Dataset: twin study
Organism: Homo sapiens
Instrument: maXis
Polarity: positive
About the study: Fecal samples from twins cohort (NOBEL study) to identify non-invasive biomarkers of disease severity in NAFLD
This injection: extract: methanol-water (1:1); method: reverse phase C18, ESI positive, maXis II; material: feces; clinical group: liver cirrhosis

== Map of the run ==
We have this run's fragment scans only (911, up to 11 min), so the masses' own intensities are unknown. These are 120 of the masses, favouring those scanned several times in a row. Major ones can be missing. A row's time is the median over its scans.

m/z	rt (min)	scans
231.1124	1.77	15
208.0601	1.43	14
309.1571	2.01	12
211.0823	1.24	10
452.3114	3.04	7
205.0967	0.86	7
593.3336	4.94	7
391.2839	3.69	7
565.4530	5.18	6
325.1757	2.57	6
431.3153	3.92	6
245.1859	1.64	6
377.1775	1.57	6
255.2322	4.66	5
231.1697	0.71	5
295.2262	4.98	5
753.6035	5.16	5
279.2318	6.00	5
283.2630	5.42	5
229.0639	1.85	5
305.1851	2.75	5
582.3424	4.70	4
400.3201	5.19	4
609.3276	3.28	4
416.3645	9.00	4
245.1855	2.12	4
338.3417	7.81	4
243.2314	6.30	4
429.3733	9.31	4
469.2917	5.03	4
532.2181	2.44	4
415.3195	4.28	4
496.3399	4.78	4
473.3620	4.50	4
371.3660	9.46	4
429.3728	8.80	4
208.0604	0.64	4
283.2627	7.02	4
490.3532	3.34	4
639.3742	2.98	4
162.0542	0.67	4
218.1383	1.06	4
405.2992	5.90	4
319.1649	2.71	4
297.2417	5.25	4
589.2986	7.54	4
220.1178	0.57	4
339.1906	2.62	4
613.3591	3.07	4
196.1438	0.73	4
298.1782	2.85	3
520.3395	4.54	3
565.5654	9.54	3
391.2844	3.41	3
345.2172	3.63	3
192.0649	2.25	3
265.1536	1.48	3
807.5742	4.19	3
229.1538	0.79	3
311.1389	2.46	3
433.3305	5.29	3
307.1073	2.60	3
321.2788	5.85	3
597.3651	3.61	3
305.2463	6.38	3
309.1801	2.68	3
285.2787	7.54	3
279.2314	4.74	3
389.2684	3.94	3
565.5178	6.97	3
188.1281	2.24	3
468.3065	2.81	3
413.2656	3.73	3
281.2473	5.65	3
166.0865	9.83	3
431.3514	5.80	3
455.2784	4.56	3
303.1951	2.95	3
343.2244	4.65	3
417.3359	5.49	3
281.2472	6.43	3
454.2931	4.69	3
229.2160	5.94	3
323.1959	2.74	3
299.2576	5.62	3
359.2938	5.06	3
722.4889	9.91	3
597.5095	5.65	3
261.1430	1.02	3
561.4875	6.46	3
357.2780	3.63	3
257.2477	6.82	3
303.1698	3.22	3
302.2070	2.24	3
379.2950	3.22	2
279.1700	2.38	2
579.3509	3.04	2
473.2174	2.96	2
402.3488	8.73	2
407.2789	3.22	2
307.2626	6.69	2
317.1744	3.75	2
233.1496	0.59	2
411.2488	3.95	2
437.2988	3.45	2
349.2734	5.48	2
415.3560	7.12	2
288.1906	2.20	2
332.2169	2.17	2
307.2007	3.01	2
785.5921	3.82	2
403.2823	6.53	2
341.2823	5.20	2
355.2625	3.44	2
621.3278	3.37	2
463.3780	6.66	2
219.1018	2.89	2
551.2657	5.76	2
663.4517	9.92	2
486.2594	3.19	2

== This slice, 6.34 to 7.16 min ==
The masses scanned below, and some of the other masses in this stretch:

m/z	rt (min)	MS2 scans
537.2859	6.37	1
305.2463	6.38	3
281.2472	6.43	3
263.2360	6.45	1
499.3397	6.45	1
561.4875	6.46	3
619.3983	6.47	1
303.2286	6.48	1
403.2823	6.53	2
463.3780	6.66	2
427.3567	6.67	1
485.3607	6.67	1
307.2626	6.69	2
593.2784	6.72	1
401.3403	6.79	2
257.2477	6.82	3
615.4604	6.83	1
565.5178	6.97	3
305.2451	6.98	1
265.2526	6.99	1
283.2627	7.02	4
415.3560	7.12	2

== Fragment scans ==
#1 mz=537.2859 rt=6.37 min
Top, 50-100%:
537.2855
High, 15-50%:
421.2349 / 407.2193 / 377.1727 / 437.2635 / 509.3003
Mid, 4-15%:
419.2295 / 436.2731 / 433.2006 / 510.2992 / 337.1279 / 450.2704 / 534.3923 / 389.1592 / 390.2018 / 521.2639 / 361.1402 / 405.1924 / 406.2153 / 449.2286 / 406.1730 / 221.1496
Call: Tentative composition C33H37N4O3+. This scan alone may not settle the call. Estimated probability 0.73.
Peak formulas, by exact mass:
  337.1279 C18H17N4O3+
  361.1402 C21H19N3O3+•
  377.1727 C25H21N4+ (loss of C8H16O3)
  389.1592 C22H21N4O3+ (loss of C11H16)
  390.2018 C23H26N4O2+•
  405.1924 C28H25N2O+ (loss of C5H12N2O2)
  406.2153 C29H28NO+ (loss of C4H9N3O2)
  407.2193 C27H27N4+ (loss of C6H10O3)
  419.2295 C26H31N2O3+ (loss of C7H6N2)
  421.2349 C28H29N4+ (loss of C5H8O3)
  433.2006 C28H25N4O+ (loss of C5H12O2)
  436.2731 C30H34N3+ (loss of C3H3NO3)
  521.2639 C33H35N3O3+•
  537.2855 C33H37N4O3+ (precursor)

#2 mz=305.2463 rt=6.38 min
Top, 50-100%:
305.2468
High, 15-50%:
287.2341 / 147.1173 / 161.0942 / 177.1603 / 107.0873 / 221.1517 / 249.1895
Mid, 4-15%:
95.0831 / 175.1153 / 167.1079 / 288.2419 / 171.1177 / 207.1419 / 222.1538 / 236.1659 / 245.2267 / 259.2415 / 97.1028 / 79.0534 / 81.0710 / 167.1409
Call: Ion formula C20H33O2+; adduct and structure open.

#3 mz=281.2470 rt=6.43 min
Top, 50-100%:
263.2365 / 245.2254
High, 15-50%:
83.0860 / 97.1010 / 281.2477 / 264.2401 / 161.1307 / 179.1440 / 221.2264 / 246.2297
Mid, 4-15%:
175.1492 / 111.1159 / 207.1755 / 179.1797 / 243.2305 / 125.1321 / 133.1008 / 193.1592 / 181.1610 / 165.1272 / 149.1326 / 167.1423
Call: Likely formula C18H32O2 ([M+H]+, ion C18H33O2+). Estimated probability 0.82. Class: Fatty Acyls.
Peak formulas, by exact mass:
  83.0860 C6H11+ (loss of C12H22O2)
  97.1010 C7H13+ (loss of C11H20O2)
  111.1159 C8H15+ (loss of C10H18O2)
  125.1321 C9H17+ (loss of C9H16O2)
  133.1008 C10H13+
  149.1326 C11H17+ (loss of C7H16O2)
  165.1272 C11H17O+ (loss of C7H16O)
  167.1423 C11H19O+ (loss of C7H14O)
  221.2264 C16H29+ (loss of C2H4O2)
  243.2305 C15H31O2+ (loss of C3H2)
  245.2254 C18H29+ (loss of 2 H2O)
  263.2365 C18H31O+ (loss of H2O)
  281.2477 C18H33O2+ (precursor)

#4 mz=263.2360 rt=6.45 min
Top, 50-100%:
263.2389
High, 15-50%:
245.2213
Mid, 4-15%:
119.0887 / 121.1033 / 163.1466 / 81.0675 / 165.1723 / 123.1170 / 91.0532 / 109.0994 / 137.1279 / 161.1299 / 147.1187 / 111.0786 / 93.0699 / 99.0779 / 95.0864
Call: Comes out with scan 3, and the two masses fit one molecule, C18H32O2, as [M+H]+ there and [M+H-H2O]+ here. Without that clue: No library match. Formula: undetermined. Low-mass fragments fit 123.1170 C9H15+, 93.0699 C7H9+, 91.0532 C7H7+. Possible markers: 91.0532 (benzyl or tropylium).

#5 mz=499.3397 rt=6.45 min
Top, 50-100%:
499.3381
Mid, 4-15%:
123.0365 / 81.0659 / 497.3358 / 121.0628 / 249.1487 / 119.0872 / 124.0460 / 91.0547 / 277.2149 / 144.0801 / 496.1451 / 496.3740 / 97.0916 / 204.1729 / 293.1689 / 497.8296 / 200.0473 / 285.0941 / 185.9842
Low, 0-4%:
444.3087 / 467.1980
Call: Tentative composition C31H47O5+.

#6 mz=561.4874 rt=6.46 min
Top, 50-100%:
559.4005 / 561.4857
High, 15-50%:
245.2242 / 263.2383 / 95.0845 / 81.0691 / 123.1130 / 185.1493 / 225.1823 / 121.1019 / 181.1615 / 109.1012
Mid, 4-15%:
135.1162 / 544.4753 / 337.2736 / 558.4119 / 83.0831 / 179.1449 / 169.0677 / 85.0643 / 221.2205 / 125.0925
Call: Comes out with scan 3, and together they fit one molecule, C18H32O2, as [M+H]+ there and [2M+H]+ here. That would make the ion C36H65O4+.

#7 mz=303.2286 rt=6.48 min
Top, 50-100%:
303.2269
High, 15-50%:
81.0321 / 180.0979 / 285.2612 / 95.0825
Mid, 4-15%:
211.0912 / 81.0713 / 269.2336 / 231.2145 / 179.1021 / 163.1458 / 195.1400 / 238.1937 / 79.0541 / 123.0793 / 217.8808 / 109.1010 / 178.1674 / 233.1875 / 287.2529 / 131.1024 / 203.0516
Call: Appears at about the same time as scan 3, and together they fit one molecule, C18H32O2, as [M+H]+ there and [M+Na]+ here. The ion is then C18H32NaO2+.

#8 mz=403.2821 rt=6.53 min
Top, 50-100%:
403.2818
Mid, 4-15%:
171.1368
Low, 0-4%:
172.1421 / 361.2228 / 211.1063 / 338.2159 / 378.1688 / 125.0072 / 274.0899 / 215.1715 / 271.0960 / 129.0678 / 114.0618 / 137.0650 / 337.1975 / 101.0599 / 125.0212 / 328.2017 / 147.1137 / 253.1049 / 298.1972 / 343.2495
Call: Tentative composition C23H40NaO4+. This scan alone may not settle the call. Estimated probability 0.73.
Peak formulas, by exact mass:
  101.0599 C5H9O2+
  125.0212 C4H6NaO3+
  171.1368 C10H19O2+
  403.2818 C23H40NaO4+ (precursor)
Possible structures for C23H40O4 [M+Na]+ (probability):
  [(5E,12Z)-2-hydroxy-4-oxohenicosa-5,12-dienyl] acetate, CCCCCCCCC=CCCCCCC=CC(=O)CC(O)COC(C)=O (14%)
  something else (86%)

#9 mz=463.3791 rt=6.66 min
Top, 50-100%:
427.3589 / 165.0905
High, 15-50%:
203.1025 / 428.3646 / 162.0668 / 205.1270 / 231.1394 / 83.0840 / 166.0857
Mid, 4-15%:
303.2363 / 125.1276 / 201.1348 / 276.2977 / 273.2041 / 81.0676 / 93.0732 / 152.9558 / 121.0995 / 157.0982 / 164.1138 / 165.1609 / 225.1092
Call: Tentative composition C29H51O4+. This scan alone may not settle the call.

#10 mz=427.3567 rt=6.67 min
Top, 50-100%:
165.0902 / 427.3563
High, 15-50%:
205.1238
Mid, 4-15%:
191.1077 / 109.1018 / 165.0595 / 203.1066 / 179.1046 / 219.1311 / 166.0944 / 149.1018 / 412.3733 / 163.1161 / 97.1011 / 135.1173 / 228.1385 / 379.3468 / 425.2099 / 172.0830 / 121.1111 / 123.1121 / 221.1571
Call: Likely formula C29H46O2 ([M+H]+, ion C29H47O2+). Estimated probability 0.83. Class: Prenol lipids.
Peak formulas, by exact mass:
  97.1011 C7H13+
  165.0902 C10H13O2+
  203.1066 C13H15O2+
  427.3563 C29H47O2+ (precursor)
Possible structures for C29H46O2 [M+H]+ (probability):
  CC(C)=CCCC(C)=CCCC(C)CCCC1(C)CCc2c(C)c(O)c(C)c(C)c2O1 (11%)
  Cc1c(C)c2c(c(C)c1O)CCC(C)(CCCC(C)CC=CC(C)C=CCC(C)C)O2 (11%)
  C=CC(C(C)CCC=C(C)CCCC(C)C)C1(C)CCc2c(C)c(O)c(C)c(C)c2O1 (5%)
  something else (73%)

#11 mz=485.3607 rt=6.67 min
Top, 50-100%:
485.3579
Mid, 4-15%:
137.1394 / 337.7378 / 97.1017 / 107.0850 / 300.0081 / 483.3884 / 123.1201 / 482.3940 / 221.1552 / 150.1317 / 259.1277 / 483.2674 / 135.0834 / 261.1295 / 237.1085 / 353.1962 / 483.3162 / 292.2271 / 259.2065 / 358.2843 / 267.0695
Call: Tentative composition C29H50NaO4+. This scan alone may not settle the call.

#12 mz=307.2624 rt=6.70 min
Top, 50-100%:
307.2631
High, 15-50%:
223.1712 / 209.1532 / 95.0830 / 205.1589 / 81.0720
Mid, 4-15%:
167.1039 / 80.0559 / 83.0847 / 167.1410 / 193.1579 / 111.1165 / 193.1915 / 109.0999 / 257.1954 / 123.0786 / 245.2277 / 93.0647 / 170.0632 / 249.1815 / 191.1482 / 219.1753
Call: Ion formula C20H35O2+; adduct and structure open.

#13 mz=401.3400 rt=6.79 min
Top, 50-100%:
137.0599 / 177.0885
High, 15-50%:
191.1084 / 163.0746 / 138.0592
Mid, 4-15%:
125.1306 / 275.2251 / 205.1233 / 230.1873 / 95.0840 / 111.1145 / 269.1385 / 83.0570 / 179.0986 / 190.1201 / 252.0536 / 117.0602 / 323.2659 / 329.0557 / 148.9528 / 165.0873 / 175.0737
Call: Tentative composition C27H45O2+.

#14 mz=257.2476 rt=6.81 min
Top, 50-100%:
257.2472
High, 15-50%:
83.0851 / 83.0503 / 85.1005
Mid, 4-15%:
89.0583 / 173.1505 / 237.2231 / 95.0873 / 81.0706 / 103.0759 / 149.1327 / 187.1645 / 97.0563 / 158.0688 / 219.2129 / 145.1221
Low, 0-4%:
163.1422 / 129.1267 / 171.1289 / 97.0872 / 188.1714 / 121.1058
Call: Ion formula C16H33O2+; adduct and structure open.

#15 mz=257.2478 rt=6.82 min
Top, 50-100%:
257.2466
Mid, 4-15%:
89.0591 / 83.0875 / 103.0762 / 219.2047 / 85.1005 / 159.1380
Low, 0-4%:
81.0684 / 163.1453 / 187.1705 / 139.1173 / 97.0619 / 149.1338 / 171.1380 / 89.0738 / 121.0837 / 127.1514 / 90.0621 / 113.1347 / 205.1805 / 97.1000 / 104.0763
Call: Tentative composition C16H33O2+.

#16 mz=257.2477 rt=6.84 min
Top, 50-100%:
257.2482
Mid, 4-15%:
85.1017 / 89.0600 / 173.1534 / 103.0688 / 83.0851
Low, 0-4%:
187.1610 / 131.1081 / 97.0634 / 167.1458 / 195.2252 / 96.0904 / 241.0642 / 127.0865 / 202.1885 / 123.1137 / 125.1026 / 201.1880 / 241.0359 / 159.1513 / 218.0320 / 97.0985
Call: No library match. Formula: undetermined. Low-mass fragments fit 173.1534 C10H21O2+, 89.0600 C4H9O2+, 83.0851 C6H11+. Possible markers: 89.0600 (polyethylene glycol unit).

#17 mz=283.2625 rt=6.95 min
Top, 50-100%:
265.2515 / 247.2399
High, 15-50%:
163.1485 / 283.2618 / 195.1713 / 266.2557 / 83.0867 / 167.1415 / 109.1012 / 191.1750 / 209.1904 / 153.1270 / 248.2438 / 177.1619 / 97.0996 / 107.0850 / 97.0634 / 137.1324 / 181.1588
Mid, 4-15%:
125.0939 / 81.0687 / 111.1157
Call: Ion formula C18H35O2+; adduct and structure open. This scan alone may not settle the call. Estimated probability 0.98.
Peak formulas, by exact mass:
  81.0687 C6H9+
  97.0634 C6H9O+ (loss of C12H26O)
  107.0850 C8H11+
  109.1012 C8H13+ (loss of C10H22O2)
  111.1157 C8H15+ (loss of C10H20O2)
  137.1324 C10H17+ (loss of C8H18O2)
  153.1270 C10H17O+ (loss of C8H18O)
  167.1415 C11H19O+ (loss of C7H16O)
  181.1588 C12H21O+ (loss of C6H14O)
  247.2399 C18H31+ (loss of 2 H2O)
  265.2515 C18H33O+ (loss of H2O)
  283.2618 C18H35O2+ (precursor)

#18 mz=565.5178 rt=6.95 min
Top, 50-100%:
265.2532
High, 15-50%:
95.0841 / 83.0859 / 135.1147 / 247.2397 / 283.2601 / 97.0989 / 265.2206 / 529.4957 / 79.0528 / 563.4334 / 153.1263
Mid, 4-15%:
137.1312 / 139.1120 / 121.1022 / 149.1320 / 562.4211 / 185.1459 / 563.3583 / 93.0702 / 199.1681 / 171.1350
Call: Tentative composition C36H69O4+.

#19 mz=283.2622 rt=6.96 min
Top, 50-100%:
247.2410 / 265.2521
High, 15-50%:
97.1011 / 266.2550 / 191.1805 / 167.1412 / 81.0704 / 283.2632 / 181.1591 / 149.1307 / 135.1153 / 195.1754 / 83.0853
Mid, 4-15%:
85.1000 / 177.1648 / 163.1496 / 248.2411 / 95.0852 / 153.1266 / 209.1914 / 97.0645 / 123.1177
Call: Ion formula C18H35O2+; adduct and structure open. This scan alone may not settle the call. Estimated probability 0.98.
Peak formulas, by exact mass:
  81.0704 C6H9+
  83.0853 C6H11+
  85.1000 C6H13+ (loss of C12H22O2)
  95.0852 C7H11+ (loss of C11H24O2)
  97.0645 C6H9O+ (loss of C12H26O)
  97.1011 C7H13+ (loss of C11H22O2)
  135.1153 C10H15+
  153.1266 C10H17O+ (loss of C8H18O)
  247.2410 C18H31+ (loss of 2 H2O)
  265.2521 C18H33O+ (loss of H2O)
  283.2632 C18H35O2+ (precursor)

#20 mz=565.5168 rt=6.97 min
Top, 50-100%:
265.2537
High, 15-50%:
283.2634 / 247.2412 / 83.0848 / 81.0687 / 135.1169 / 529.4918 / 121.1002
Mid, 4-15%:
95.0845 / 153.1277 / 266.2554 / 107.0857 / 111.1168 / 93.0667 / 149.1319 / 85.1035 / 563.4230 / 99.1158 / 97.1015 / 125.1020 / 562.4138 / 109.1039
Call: Ion formula C36H69O4+; adduct and structure open. This scan alone may not settle the call.

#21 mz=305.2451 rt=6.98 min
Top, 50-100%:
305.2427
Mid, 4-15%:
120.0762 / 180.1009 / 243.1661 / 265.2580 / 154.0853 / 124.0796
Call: Tentative composition C18H34NaO2+. Another ion of the same compound would help confirm this.

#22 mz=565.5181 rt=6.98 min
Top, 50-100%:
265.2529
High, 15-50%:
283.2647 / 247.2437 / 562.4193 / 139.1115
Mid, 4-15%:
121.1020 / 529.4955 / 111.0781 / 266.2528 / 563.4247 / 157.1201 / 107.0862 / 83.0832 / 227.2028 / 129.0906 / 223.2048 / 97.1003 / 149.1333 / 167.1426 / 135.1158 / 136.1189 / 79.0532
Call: Ion formula C36H69O4+; adduct and structure open. This scan alone may not settle the call.

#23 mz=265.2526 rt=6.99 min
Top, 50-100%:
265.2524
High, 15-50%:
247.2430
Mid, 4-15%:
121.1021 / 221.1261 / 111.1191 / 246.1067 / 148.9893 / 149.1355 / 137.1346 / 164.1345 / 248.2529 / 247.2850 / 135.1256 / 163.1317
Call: Tentative composition C18H33O+.

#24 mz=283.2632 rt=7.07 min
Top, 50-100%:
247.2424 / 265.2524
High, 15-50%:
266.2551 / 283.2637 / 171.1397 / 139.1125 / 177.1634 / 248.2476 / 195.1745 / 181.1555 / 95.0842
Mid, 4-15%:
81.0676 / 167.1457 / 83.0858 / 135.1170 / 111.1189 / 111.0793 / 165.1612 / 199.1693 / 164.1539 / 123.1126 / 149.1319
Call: Ion formula C18H35O2+; adduct and structure open. This scan alone may not settle the call.

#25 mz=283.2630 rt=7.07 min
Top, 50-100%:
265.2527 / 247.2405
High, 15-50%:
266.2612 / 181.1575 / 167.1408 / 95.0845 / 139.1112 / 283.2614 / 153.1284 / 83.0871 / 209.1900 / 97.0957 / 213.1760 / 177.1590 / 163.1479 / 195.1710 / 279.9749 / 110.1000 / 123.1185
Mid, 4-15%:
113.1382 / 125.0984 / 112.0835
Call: Ion formula C18H35O2+; adduct and structure open.

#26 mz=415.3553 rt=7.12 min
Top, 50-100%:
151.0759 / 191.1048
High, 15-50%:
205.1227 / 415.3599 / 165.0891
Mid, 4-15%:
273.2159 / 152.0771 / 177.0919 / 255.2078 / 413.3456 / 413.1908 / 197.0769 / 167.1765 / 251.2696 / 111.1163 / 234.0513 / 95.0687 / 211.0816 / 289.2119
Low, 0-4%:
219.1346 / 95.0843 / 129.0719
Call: Tentative composition C28H47O2+. This scan alone may not settle the call.

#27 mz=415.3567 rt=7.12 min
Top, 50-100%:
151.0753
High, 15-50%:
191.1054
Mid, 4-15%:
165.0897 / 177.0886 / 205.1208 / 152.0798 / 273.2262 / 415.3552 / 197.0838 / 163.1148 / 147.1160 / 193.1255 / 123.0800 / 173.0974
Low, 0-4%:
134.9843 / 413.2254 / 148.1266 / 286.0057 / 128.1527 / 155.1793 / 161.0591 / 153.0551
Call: Tentative composition C28H47O2+. Estimated probability 0.87. Class: Prenol lipids.
Peak formulas, by exact mass:
  123.0800 C8H11O+
  147.1160 C11H15+
  151.0753 C9H11O2+
  165.0897 C10H13O2+
  191.1054 C12H15O2+
  205.1208 C13H17O2+
  415.3552 C28H47O2+ (precursor)
Possible structures for C28H46O2 [M+H]+ (probability):
  CC(C)=CCCC(C)CCCC(C)CCCC1(C)CCc2cc(O)c(C)c(C)c2O1 (28%)
  CC(C)=CCCC(C)CCCC(C)CCCC1(C)CCc2c(C)c(O)cc(C)c2O1 (13%)
  something else (59%)

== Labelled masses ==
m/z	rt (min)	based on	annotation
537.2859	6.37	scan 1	tentatively C33H37N4O3+
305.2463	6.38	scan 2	probably C20H33O2+
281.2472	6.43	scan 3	probably C18H32O2 [M+H]+
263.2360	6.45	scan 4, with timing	probably [M+H-H2O]+ of the molecule that gives 281.2472 (C18H32O2)
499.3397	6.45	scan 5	tentatively C31H47O5+
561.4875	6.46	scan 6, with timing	probably [2M+H]+ of the molecule that gives 281.2472 (C18H32O2)
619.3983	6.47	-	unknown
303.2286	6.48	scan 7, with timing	probably [M+Na]+ of the molecule that gives 281.2472 (C18H32O2)
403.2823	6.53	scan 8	tentatively C23H40NaO4+
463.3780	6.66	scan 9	tentatively C29H51O4+
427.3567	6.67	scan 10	probably C29H46O2 [M+H]+
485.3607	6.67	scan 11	tentatively C29H50NaO4+
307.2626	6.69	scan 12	probably C20H35O2+
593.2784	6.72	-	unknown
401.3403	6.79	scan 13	tentatively C27H45O2+
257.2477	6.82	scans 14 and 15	probably C16H33O2+
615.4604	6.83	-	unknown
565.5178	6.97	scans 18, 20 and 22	tentatively C36H69O4+
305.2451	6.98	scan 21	tentatively C18H34NaO2+
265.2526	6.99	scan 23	tentatively C18H33O+
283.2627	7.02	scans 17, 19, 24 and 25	probably C18H35O2+
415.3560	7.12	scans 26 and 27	tentatively C28H47O2+

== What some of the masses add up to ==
- At 6.43 min, 4 masses probably come from one molecule, C18H32O2: 281.2472 [M+H]+, 303.2286 [M+Na]+, 263.2360 [M+H-H2O]+ and 561.4875 [2M+H]+.